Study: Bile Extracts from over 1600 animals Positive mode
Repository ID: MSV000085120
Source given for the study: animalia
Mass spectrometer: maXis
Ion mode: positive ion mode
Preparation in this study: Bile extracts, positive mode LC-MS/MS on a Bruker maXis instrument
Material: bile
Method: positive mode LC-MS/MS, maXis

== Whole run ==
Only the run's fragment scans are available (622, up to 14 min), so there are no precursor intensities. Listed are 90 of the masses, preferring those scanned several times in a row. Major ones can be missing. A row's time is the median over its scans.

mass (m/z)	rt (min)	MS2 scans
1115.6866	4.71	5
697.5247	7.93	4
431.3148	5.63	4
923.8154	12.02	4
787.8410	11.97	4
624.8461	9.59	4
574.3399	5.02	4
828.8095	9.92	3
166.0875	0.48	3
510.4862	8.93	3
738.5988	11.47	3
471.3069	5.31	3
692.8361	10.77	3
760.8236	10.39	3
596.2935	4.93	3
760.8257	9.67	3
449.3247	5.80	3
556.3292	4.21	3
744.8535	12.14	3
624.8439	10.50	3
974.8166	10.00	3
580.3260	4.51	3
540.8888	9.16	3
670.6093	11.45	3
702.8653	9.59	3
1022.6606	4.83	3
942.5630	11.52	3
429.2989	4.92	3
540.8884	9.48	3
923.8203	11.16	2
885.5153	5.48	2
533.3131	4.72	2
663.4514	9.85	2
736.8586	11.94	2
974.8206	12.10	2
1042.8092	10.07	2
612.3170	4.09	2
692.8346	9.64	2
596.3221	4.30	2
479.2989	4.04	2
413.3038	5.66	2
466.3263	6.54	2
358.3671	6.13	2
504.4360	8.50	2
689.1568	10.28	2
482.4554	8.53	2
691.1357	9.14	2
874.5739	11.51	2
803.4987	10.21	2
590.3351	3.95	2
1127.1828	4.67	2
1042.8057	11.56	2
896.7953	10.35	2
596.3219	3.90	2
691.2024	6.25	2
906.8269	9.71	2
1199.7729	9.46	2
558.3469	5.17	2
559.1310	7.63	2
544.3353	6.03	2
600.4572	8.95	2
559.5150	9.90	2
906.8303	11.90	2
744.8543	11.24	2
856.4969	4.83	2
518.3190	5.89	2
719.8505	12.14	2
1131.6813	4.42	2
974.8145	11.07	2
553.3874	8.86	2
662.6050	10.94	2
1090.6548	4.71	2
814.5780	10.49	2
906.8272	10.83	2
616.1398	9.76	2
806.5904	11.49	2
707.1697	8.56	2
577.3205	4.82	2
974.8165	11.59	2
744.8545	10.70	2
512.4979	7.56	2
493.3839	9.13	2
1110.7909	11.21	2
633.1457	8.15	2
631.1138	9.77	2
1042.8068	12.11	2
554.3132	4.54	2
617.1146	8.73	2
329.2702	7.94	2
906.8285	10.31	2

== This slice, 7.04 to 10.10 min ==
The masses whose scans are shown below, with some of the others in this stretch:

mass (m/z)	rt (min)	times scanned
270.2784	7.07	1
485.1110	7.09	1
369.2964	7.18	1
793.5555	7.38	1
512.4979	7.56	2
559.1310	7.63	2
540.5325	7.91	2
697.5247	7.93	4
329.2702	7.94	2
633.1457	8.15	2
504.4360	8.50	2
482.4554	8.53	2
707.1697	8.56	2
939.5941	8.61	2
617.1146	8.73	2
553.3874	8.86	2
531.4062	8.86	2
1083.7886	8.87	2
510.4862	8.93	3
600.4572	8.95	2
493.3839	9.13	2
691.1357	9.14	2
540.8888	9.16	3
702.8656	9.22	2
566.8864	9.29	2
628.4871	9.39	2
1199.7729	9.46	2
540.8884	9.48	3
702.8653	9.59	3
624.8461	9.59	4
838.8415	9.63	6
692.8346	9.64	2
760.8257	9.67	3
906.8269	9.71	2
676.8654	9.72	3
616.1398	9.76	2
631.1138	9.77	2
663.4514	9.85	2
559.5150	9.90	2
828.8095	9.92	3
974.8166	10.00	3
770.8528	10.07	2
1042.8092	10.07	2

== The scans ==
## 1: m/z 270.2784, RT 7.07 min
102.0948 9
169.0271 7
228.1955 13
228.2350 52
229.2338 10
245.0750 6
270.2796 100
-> Composition C17H36NO+; not identified further. A better scan would help confirm this.

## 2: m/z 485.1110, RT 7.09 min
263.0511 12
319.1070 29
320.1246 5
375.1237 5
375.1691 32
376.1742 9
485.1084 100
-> Composition C23H21F3N2NaO3S+; not identified further. This ion alone may not settle the call. (p = 0.90)

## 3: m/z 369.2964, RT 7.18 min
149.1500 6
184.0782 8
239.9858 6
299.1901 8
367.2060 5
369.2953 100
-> Reads as siloxane background ion. A better scan would help confirm this. (p = 0.93)

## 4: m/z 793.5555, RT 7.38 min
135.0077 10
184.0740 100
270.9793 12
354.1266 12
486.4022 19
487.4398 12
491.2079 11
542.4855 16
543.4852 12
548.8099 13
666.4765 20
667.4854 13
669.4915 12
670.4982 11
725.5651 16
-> Best ion formula, uncertain: C45H79NO8P+.

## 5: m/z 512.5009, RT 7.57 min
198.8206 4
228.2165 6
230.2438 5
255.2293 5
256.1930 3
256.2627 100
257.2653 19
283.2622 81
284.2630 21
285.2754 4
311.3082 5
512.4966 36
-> Composition C32H66NO3+; not identified further. A better scan would help confirm this. (p = 0.96).
Peak formulas, by exact mass: 283.2622 = C18H35O2+; 256.2627 = C16H34NO+; 255.2293 = C16H31O2+

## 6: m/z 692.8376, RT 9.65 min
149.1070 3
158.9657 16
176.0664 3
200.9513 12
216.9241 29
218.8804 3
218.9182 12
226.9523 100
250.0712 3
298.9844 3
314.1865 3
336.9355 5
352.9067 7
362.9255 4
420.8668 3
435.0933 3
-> Reads as inorganic or metal-containing ion. (p = 0.80)

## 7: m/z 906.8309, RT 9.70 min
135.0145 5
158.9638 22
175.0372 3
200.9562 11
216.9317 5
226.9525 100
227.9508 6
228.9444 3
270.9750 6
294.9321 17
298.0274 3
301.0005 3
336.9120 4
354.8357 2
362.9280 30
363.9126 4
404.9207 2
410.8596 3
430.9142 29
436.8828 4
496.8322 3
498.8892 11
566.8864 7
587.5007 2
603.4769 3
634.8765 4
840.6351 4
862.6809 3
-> Reads as salt cluster ion. A better scan would help confirm this. (p = 0.88)

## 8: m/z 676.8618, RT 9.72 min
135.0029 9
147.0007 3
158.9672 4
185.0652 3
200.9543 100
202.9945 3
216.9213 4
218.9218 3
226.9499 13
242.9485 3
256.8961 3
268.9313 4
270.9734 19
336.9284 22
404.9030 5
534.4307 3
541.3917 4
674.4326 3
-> Reads as inorganic or metal-containing ion. (p = 0.80)

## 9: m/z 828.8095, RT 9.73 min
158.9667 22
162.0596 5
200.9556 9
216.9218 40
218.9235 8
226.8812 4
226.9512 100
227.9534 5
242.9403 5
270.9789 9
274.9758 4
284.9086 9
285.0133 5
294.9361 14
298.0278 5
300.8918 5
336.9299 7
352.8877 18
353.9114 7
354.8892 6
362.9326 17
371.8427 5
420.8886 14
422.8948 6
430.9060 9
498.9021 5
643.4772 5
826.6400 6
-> Reads as salt cluster ion (C11H11O22ClNa13+). (p = 0.53)

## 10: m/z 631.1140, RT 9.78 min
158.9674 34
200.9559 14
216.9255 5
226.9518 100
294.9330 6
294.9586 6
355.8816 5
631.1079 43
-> Reads as inorganic or metal-containing ion. (p = 0.80)

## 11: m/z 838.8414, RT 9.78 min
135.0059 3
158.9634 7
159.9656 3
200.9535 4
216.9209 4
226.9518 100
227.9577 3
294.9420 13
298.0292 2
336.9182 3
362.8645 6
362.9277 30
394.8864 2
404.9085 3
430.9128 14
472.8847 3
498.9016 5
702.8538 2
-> Reads as salt cluster ion. (p = 0.89)

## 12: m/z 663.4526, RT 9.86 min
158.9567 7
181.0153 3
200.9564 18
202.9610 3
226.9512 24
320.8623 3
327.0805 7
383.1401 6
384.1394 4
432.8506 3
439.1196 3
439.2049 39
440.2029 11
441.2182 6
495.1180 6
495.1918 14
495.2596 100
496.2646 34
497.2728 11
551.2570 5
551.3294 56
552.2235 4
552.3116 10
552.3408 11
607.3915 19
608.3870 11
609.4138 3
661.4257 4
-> [M+H]+ of C42H63O4P, probably Tris(2,4-di-tert-butylphenyl)phosphate, CC(C)(C)c1ccc(OP(=O)(Oc2ccc(C(C)(C)C)cc2C(C)(C)C)Oc2ccc(C(C)(C)C)cc2C(C)(C)C)c(C(C)(C)C)c1. Some main peaks are unassigned, so the spectrum may be mixed.

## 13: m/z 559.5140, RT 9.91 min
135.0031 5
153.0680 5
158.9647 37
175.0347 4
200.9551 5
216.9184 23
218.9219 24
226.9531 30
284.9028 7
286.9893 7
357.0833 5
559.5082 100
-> Reads as inorganic or metal-containing ion. (p = 0.80)

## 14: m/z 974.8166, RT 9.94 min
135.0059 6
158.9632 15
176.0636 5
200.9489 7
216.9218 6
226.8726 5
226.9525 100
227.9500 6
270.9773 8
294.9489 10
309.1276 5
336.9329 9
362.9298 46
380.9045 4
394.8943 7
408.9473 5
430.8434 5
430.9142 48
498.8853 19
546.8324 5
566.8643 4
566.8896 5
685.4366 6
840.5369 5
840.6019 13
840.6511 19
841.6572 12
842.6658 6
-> Best ion formula, uncertain: C63H108NO6+. Some main peaks are unassigned, so the spectrum may be mixed.

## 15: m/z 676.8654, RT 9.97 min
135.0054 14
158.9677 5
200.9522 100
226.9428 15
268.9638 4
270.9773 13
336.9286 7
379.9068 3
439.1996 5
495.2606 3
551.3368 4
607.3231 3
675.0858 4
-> Reads as inorganic or metal-containing ion. (p = 0.80)

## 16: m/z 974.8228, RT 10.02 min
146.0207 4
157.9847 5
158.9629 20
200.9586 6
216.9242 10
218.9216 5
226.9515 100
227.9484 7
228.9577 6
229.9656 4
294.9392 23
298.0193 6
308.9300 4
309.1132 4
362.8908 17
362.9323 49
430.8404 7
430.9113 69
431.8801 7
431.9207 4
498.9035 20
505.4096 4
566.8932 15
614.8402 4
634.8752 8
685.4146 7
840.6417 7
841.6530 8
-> Best ion formula, uncertain: C63H108NO6+. A better scan would help confirm this. Some main peaks are unassigned, so the spectrum may be mixed.

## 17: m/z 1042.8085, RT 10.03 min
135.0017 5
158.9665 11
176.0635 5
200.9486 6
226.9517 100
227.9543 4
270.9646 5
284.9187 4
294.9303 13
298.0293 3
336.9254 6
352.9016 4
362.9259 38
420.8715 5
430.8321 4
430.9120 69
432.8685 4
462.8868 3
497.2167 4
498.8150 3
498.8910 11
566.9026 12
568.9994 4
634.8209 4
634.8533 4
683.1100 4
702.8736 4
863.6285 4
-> Best ion formula, uncertain: C64H109NNaO8+. This ion alone may not settle the call. Some main peaks are unassigned, so the spectrum may be mixed.

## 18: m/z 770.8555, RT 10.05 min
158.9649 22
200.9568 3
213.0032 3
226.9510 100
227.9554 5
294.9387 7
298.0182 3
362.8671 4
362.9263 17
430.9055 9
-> Reads as salt cluster ion. A better scan would help confirm this. (p = 0.88)

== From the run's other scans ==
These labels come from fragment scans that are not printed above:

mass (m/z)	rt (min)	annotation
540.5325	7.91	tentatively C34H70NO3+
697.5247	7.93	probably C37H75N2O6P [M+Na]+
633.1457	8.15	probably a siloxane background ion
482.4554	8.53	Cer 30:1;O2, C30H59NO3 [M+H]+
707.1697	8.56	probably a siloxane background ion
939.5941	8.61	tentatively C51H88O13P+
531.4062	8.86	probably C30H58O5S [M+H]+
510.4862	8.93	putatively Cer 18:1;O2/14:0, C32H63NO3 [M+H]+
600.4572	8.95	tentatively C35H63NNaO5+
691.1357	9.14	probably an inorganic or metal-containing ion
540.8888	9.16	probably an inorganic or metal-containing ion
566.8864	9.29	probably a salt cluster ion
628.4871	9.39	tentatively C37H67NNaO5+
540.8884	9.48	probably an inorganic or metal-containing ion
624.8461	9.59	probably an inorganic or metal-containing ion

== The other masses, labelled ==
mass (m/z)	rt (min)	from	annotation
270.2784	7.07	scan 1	probably C17H36NO+
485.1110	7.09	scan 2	probably C23H21F3N2NaO3S+
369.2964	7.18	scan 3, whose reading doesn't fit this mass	unknown
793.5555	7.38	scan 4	perhaps an isotope peak of C45H79NO8P+
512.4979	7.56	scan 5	probably C32H66NO3+
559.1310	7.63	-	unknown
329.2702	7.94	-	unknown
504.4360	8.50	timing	probably [M+Na]+ of the molecule that gives 482.4554 (Cer 30:1;O2)
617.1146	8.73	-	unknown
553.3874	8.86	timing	probably [M+Na]+ of the molecule that gives 531.4062 (C30H58O5S)
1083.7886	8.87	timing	probably [2M+Na]+ of the molecule that gives 531.4062 (C30H58O5S)
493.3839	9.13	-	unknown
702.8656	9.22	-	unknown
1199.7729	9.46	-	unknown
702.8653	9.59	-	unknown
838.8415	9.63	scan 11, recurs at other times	probably a salt cluster ion (perhaps background, or a peak's tail)
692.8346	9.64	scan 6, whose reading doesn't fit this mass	unknown
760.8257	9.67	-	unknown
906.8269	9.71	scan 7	probably a salt cluster ion
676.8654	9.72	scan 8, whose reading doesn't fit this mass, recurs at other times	unknown (perhaps background, or a peak's tail)
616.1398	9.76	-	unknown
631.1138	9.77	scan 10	probably an inorganic or metal-containing ion
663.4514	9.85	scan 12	likely Tris(2,4-di-tert-butylphenyl)phosphate, C42H63O4P [M+H]+ (the spectrum may be mixed), usually a lab contaminant
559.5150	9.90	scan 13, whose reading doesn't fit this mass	unknown
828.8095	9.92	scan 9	probably a salt cluster ion
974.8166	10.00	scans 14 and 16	tentatively C63H108NO6+ (the spectrum may be mixed)
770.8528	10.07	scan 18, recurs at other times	probably a salt cluster ion (perhaps background, or a peak's tail)
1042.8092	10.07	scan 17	tentatively C64H109NNaO8+ (the spectrum may be mixed)

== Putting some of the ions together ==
- At 8.53 min, 2 masses probably come from one molecule, Cer 30:1;O2 (C30H59NO3): 482.4554 [M+H]+ and 504.4360 [M+Na]+.
- At 8.86 min, 3 masses probably come from one molecule, C30H58O5S: 531.4062 [M+H]+, 553.3874 [M+Na]+ and 1083.7886 [2M+Na]+.